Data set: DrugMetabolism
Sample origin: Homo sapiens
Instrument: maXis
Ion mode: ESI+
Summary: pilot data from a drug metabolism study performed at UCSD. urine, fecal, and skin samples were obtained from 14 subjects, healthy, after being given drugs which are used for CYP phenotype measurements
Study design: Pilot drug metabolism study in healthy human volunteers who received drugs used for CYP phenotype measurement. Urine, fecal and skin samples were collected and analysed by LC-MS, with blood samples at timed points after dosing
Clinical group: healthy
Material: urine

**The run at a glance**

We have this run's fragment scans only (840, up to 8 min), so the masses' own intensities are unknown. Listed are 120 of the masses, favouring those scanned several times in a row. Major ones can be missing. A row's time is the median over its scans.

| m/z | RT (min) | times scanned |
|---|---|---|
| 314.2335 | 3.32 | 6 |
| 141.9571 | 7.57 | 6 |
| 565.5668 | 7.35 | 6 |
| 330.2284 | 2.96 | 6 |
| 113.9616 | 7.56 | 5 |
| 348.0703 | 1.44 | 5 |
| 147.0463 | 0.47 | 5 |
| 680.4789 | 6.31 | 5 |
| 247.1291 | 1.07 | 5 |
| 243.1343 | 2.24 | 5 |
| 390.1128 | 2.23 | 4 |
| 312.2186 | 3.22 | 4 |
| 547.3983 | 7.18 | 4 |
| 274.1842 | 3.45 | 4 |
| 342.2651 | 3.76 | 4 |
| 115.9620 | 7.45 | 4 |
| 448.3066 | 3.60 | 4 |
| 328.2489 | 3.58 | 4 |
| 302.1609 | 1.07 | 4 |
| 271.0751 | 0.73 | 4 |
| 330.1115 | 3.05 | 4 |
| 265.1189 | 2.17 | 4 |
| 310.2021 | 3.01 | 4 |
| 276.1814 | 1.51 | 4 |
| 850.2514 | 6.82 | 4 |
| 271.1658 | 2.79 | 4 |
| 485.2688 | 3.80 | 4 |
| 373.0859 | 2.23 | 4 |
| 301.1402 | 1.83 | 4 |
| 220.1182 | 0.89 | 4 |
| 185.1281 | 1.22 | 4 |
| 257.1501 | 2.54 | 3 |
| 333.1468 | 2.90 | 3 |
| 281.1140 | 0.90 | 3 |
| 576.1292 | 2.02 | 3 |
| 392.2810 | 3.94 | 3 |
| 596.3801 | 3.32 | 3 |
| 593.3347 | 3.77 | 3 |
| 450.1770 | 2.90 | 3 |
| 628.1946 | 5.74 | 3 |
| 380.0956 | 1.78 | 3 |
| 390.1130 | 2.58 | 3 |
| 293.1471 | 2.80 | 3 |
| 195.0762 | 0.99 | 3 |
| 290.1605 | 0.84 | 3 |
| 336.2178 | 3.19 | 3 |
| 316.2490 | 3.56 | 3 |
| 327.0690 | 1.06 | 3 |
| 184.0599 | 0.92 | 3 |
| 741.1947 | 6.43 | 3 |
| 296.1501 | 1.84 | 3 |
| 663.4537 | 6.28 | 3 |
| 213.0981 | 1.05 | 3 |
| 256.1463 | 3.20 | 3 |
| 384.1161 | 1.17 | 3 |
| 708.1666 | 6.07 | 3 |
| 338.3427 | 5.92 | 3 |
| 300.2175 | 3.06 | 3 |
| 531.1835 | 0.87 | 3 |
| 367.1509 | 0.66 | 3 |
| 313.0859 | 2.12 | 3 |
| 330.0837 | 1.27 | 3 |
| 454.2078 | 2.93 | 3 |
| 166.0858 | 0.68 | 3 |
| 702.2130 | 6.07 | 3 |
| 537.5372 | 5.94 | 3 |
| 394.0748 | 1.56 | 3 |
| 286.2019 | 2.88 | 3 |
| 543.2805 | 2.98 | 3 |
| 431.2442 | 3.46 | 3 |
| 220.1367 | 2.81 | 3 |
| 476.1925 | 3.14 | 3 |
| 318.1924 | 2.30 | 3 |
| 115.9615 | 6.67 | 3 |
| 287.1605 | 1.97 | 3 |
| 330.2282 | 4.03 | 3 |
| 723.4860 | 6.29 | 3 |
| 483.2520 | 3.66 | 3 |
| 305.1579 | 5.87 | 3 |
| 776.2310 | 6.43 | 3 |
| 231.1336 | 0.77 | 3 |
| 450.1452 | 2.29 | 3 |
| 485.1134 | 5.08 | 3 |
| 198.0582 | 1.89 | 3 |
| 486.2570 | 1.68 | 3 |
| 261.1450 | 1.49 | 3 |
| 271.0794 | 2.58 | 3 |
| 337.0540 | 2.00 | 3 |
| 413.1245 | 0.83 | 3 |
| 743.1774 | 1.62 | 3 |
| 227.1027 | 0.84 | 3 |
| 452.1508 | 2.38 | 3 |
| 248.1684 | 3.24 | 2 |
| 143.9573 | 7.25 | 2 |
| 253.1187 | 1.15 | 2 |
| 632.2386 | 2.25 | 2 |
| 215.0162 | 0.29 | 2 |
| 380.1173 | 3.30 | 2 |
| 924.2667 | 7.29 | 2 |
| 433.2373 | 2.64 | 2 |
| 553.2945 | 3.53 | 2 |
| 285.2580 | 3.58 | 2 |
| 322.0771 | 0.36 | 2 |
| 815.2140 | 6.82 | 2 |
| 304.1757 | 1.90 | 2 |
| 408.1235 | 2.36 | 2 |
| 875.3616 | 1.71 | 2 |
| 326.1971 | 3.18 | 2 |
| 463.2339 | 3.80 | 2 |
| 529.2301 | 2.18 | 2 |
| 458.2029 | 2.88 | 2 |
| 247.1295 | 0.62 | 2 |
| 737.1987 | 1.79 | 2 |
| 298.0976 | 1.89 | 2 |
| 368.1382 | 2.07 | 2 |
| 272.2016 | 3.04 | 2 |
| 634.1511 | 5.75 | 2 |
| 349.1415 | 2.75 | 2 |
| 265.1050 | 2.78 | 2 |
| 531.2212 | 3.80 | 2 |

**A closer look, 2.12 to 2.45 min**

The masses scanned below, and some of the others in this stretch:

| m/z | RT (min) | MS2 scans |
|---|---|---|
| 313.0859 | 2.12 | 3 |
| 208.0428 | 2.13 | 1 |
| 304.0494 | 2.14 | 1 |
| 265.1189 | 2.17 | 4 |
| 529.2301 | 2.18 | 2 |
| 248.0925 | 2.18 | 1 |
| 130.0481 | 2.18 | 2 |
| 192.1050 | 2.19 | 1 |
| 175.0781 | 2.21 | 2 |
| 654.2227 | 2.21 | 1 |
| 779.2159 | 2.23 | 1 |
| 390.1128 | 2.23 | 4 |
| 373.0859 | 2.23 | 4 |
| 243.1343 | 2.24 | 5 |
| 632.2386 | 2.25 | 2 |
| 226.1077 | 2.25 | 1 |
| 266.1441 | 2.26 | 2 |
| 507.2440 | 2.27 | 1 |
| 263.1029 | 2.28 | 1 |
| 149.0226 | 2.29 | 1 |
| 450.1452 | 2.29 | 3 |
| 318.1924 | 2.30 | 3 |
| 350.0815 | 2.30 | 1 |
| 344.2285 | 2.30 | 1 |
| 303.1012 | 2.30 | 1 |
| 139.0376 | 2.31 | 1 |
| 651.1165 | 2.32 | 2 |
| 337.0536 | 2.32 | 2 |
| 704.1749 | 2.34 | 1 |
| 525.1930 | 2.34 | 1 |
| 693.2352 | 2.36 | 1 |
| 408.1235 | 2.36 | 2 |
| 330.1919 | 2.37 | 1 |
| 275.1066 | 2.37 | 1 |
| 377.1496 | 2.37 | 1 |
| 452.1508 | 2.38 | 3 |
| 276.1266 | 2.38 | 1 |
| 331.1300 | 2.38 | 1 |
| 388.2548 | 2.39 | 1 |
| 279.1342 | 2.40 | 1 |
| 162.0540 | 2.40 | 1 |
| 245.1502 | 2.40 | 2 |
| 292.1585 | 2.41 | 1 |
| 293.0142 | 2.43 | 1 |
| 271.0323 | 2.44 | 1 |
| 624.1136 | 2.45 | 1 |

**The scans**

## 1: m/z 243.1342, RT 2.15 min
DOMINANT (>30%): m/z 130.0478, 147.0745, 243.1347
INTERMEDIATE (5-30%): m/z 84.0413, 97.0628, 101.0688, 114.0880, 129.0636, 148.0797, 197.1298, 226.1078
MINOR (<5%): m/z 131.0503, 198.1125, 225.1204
[M+H]+ of C11H18N2O4; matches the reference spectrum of CCCC=CC(=O)NC(CCC(N)=O)C(=O)O.
Peak formulas, by exact mass: 147.0745 = C5H11N2O3+ (piece *NC(CCC(N)=O)C(=O)O) | 243.1347 = C11H19N2O4+ precursor

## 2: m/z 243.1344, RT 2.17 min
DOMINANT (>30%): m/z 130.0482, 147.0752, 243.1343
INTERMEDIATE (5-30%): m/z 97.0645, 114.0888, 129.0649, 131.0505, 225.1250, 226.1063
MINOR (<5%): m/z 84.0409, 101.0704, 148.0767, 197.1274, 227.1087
Level 2: C11H18N2O4 | [M+H]+ | CCCC=CC(=O)NC(CCC(N)=O)C(=O)O.
Peak formulas, by exact mass: 97.0645 = C6H9O+ (piece *C(=O)C=CCCC) | 101.0704 = C4H9N2O+ | 129.0649 = C5H9N2O2+ | 130.0482 = C5H8NO3+ (piece *C(CCC(N)=O)C(=O)O) | 147.0752 = C5H11N2O3+ (piece *NC(CCC(N)=O)C(=O)O) | 197.1274 = C10H17N2O2+ (loss of CH2O2) | 226.1063 = C11H16NO4+ (loss of NH3) | 243.1343 = C11H19N2O4+ precursor

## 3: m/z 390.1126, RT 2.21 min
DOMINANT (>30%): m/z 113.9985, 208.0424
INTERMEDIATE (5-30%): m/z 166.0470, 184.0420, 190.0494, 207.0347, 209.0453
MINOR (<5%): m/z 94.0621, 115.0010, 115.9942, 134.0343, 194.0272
Ion formula C18H20N3O5S+; adduct and structure open. A better scan would help confirm this.

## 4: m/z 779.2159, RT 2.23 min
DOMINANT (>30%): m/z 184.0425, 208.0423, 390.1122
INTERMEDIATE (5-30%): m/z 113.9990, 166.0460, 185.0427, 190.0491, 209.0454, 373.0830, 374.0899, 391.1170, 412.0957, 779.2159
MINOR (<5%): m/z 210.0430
Ion formula C36H39N6O10S2+; adduct and structure open. Likely class: Lactams.
Peak formulas, by exact mass: 166.0460 = C4H12N3S2+ | 185.0427 = C8H9O5+ | 190.0491 = C10H8NO3+ | 779.2159 = C36H39N6O10S2+ precursor

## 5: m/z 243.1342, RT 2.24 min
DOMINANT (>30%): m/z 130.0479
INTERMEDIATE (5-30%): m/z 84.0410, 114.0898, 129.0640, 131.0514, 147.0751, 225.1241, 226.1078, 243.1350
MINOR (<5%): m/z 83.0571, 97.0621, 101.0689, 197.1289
Ion formula C11H19N2O4+; adduct and structure open. Likely class: Carboxylic acids and derivatives.
Peak formulas, by exact mass: 114.0898 = C6H12NO+ | 129.0640 = C5H9N2O2+ | 130.0479 = C5H8NO3+ | 147.0751 = C5H11N2O3+ (loss of C6H8O) | 243.1350 = C11H19N2O4+ precursor

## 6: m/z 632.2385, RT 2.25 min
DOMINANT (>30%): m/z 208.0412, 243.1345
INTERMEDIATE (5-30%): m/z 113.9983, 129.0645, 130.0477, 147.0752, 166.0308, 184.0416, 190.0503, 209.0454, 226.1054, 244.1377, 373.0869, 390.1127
Small ions: 147.0752 C5H11N2O3+, 129.0645 C5H9N2O2+.

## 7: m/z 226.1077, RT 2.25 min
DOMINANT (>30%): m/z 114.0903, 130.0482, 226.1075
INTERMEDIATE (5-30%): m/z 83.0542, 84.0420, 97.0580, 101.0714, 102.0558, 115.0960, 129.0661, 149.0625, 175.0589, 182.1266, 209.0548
Comes out with scan 1, and the two masses fit one molecule, C11H18N2O4, as [M+H]+ there and [M+H-NH3]+ here. The ion is then C11H16NO4+.
Peak formulas, by exact mass: 114.0903 = C6H12NO+ | 130.0482 = C5H8NO3+ (loss of C6H8O) | 226.1075 = C11H16NO4+ precursor

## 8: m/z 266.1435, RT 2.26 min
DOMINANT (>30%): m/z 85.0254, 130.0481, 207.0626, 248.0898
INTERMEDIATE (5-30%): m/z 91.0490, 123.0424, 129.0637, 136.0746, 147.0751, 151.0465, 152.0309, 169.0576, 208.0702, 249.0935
Small ions: 147.0751 C5H11N2O3+.

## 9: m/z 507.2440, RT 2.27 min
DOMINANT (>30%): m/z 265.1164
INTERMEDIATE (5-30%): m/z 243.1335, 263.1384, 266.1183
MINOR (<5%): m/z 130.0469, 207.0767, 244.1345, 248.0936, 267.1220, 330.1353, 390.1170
Comes out with scan 1, and the two masses fit one molecule, C11H18N2O4, as [M+H]+ there and [2M+Na]+ here. So this ion is probably C22H36N4NaO8+.
Peak formulas, by exact mass: 130.0469 = C3H9NNaO3+ | 243.1335 = C14H20NaO2+ | 263.1384 = C17H20NaO+ | 265.1164 = C13H17N2O4+

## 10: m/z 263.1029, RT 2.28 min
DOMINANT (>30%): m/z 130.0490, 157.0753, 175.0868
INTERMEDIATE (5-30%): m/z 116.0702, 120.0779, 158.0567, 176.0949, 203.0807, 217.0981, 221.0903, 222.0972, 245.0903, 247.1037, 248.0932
Likely formula C13H14N2O4 ([M+H]+, ion C13H15N2O4+).
Peak formulas, by exact mass: 116.0702 = C5H10NO2+ | 130.0490 = C5H8NO3+ | 157.0753 = C10H9N2+ | 203.0807 = C11H11N2O2+ (loss of C2H4O2) | 221.0903 = C11H13N2O3+ (loss of C2H2O) | 245.0903 = C13H13N2O3+ (loss of H2O)
Structure candidates for C13H14N2O4 [M+H]+, most likely first: 0.40 CC(=O)N1C(C(=O)O)CC2(O)c3ccccc3NC12 | 0.16 2-acetamido-3-(2-oxo-1,3-dihydroindol-3-yl)propanoic acid, CC(=O)NC(CC1C(=O)Nc2ccccc21)C(=O)O | 0.44 none of these

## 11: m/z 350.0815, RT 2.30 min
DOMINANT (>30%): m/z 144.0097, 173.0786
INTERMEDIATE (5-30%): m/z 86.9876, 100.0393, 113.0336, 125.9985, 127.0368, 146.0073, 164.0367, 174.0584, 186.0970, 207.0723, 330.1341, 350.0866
Small ions: 113.0336 C4H5N2O2+, 100.0393 C4H6NO2+.

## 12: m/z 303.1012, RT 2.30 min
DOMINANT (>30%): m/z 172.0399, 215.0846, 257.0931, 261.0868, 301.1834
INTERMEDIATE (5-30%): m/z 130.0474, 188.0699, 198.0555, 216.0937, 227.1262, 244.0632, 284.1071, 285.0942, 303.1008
Tentative composition C12H19N2O5S+.

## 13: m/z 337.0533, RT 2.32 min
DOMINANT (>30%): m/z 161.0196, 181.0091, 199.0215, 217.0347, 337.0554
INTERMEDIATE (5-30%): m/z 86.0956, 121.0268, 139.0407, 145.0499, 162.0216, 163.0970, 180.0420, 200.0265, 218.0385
Neutral losses: C6H8O6 to 161.0196. Small ions: 86.0956 C5H12N+.

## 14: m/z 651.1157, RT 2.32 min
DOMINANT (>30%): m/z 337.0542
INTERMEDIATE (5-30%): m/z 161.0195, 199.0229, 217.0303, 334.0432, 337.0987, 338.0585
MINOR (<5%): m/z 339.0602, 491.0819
Ion formula C26H28NaO18+; adduct and structure open.
Peak formulas, by exact mass: 161.0195 = C7H6NaO3+ | 199.0229 = C8H7O6+ | 217.0303 = C6H10NaO7+ | 337.0542 = C15H13O9+

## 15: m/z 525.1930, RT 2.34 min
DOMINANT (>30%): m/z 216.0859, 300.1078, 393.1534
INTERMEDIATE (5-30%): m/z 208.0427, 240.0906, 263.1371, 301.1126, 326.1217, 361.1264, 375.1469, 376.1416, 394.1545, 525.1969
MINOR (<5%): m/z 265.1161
Tentative composition C21H29N6O10+.

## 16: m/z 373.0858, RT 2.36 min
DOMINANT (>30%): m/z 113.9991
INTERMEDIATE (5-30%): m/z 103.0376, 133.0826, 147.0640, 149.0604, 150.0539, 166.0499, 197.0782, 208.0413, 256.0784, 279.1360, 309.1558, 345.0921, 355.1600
Tentative composition C18H17N2O5S+. This ion alone may not settle the call.
Peak formulas, by exact mass: 103.0376 = C4H7O3+ | 113.9991 = C4H4NOS+ | 147.0640 = C6H11O4+ | 150.0539 = C8H8NO2+ | 208.0413 = C10H10NO2S+

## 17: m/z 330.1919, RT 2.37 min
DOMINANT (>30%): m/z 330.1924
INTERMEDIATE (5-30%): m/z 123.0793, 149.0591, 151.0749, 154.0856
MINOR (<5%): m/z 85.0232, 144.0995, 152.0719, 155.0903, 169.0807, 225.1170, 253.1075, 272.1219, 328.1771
Small ions: 154.0856 C8H12NO2+, 151.0749 C9H11O2+.

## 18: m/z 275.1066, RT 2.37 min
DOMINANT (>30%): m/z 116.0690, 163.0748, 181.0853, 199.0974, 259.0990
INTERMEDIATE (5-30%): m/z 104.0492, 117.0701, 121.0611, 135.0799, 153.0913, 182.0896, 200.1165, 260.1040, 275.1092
Small ions: 135.0799 C9H11O+, 104.0492 C7H6N+.

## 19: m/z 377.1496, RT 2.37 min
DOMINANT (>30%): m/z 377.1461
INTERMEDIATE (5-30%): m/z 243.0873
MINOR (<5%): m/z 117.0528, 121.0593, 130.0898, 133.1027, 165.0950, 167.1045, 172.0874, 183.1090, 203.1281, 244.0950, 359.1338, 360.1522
Tentative composition C22H21N2O4+.
Peak formulas, by exact mass: 117.0528 = C5H9O3+ | 121.0593 = C3H9N2O3+ | 167.1045 = C10H15O2+ | 172.0874 = C12H12O+• | 243.0873 = C14H13NO3+• | 244.0950 = C14H14NO3+ | 377.1461 = C22H21N2O4+ precursor

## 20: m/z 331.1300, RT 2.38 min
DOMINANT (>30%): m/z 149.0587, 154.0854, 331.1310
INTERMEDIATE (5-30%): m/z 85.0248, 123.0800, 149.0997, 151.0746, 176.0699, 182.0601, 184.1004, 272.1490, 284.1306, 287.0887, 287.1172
Small ions: 154.0854 C8H12NO2+, 151.0746 C9H11O2+, 123.0800 C8H11O+.

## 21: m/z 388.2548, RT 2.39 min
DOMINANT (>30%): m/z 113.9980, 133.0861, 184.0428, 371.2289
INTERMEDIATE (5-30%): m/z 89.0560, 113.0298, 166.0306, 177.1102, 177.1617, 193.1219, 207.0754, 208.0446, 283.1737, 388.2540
Tentative composition C16H38NO9+.

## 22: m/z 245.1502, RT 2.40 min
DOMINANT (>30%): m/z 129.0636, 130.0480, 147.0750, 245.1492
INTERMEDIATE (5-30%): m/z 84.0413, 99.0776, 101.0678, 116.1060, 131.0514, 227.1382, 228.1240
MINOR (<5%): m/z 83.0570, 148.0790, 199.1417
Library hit: C(CCCC)C(=O)NC(CCC(N)=O)C(=O)O; C11H20N2O4; [M+H]+.
Peak formulas, by exact mass: 116.1060 = C6H14NO+ (piece *NC(=O)CCCCC) | 130.0480 = C5H8NO3+ (piece *C(CCC(N)=O)C(=O)O) | 147.0750 = C5H11N2O3+ (piece *NC(CCC(N)=O)C(=O)O) | 199.1417 = C10H19N2O2+ (loss of CH2O2) | 227.1382 = C11H19N2O3+ (loss of H2O) | 245.1492 = C11H21N2O4+ precursor

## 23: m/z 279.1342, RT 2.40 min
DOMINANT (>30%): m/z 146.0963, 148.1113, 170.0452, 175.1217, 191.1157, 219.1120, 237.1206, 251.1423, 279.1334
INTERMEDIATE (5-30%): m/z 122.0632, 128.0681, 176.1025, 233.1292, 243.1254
Tentative composition C14H19N2O4+.
Peak formulas, by exact mass: 146.0963 = C10H12N+ | 148.1113 = C10H14N+ | 175.1217 = C11H15N2+ | 191.1157 = C11H15N2O+ (loss of C3H4O3) | 219.1120 = C12H15N2O2+ (loss of C2H4O2) | 237.1206 = C12H17N2O3+ (loss of C2H2O) | 279.1334 = C14H19N2O4+ precursor
Structure candidates for C14H18N2O4 [M+H]+, most likely first: 0.09 COCC(=O)N(c1c(C)cccc1C)N1CCOC1=O | 0.04 1-(2-methoxycarbonyl-4-pyridinyl)azepane-2-carboxylic acid, COC(=O)c1cc(N2CCCCCC2C(=O)O)ccn1 | 0.87 none of these

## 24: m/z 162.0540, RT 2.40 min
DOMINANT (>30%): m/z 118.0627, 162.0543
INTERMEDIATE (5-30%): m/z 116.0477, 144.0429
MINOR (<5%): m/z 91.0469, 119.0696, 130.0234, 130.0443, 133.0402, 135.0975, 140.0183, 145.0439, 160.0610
Neutral losses: H2O to 144.0429, CO2 to 118.0627, CH2O2 to 116.0477.

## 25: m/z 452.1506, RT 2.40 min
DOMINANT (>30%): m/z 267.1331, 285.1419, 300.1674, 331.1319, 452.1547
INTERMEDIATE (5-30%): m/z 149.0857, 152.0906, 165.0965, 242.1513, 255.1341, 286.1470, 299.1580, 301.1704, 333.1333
Tentative formulas, best first: C20H26N3O7S+ 0.10.

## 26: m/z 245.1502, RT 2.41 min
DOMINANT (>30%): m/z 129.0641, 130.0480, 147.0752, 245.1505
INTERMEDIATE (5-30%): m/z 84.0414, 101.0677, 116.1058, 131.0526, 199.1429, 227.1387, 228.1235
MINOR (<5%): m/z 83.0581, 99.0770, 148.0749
Level 2: C11H20N2O4 | [M+H]+ | CCCCCC(=O)NC(CCC(N)=O)C(=O)O.
Peak formulas, by exact mass: 116.1058 = C6H14NO+ (piece *NC(=O)CCCCC) | 129.0641 = C5H9N2O2+ | 130.0480 = C5H8NO3+ (piece *C(CCC(N)=O)C(=O)O) | 147.0752 = C5H11N2O3+ (piece *NC(CCC(N)=O)C(=O)O) | 148.0749 = C9H10NO+ | 199.1429 = C10H19N2O2+ (loss of CH2O2) | 245.1505 = C11H21N2O4+ precursor

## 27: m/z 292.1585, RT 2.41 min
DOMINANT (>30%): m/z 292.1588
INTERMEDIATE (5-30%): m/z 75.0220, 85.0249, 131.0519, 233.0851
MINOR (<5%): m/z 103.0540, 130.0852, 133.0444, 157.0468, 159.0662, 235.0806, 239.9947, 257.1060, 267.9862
Small ions: 130.0852 C6H12NO2+, 103.0540 C8H7+.

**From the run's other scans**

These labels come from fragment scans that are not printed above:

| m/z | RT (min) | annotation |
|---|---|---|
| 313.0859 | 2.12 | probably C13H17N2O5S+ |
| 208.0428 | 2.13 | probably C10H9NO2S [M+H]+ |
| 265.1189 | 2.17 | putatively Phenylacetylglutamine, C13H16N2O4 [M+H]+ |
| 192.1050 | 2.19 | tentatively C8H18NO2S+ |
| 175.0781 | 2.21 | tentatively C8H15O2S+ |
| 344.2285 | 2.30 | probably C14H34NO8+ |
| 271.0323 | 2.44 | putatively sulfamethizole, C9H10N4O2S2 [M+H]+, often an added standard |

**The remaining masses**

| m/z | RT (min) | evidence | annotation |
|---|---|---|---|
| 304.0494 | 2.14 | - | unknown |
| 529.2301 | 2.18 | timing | probably [2M+H]+ of the molecule that gives 265.1189 (putatively Phenylacetylglutamine) |
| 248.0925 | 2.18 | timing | probably [M+H-NH3]+ of the molecule that gives 265.1189 (putatively Phenylacetylglutamine) |
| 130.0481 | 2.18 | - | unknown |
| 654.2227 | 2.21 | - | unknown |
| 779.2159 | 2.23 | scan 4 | C36H39N6O10S2+ |
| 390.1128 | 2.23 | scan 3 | probably C18H20N3O5S+ |
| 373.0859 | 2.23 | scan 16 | tentatively C18H17N2O5S+ |
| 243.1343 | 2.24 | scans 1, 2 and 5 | putatively CCCC=CC(=O)NC(CCC(N)=O)C(=O)O, C11H18N2O4 [M+H]+ |
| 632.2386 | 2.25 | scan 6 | unknown |
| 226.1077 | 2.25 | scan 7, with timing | probably [M+H-NH3]+ of the molecule that gives 243.1343 (putatively CCCC=CC(=O)NC(CCC(N)=O)C(=O)O) |
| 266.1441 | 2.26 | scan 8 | unknown |
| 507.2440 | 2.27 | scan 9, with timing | probably [2M+Na]+ of the molecule that gives 243.1343 (putatively CCCC=CC(=O)NC(CCC(N)=O)C(=O)O) |
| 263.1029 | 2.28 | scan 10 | probably C13H14N2O4 [M+H]+ |
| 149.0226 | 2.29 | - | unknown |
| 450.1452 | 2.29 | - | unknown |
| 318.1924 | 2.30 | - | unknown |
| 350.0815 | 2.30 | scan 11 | unknown |
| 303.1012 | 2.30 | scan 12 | tentatively C12H19N2O5S+ |
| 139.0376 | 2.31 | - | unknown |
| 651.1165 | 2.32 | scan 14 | C26H28NaO18+ |
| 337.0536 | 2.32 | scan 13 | unknown |
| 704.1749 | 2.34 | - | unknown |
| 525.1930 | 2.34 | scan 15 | tentatively C21H29N6O10+ |
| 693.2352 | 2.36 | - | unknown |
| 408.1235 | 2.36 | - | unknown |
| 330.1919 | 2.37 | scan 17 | unknown |
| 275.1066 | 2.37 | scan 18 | unknown |
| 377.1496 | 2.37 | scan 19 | tentatively C22H21N2O4+ |
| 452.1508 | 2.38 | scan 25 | unknown |
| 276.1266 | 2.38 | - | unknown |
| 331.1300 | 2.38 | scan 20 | unknown |
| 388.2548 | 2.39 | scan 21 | tentatively C16H38NO9+ |
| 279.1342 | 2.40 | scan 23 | tentatively C14H19N2O4+ |
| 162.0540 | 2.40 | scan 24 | unknown |
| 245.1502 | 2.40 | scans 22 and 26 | putatively CCCCCC(=O)NC(CCC(N)=O)C(=O)O, C11H20N2O4 [M+H]+ |
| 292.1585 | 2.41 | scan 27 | unknown |
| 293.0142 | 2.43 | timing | probably [M+Na]+ of the molecule that gives 271.0323 (putatively sulfamethizole), often an added standard |
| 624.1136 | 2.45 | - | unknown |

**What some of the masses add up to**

- At 2.17 min, 3 masses probably come from one molecule, putatively Phenylacetylglutamine (C13H16N2O4): 265.1189 [M+H]+, 529.2301 [2M+H]+ and 248.0925 [M+H-NH3]+.
- At 2.24 min, 3 masses probably come from one molecule, putatively CCCC=CC(=O)NC(CCC(N)=O)C(=O)O (C11H18N2O4): 243.1343 [M+H]+, 507.2440 [2M+Na]+ and 226.1077 [M+H-NH3]+.
- At 2.44 min, 2 masses probably come from one molecule, putatively sulfamethizole (C9H10N4O2S2), often an added standard: 271.0323 [M+H]+ and 293.0142 [M+Na]+.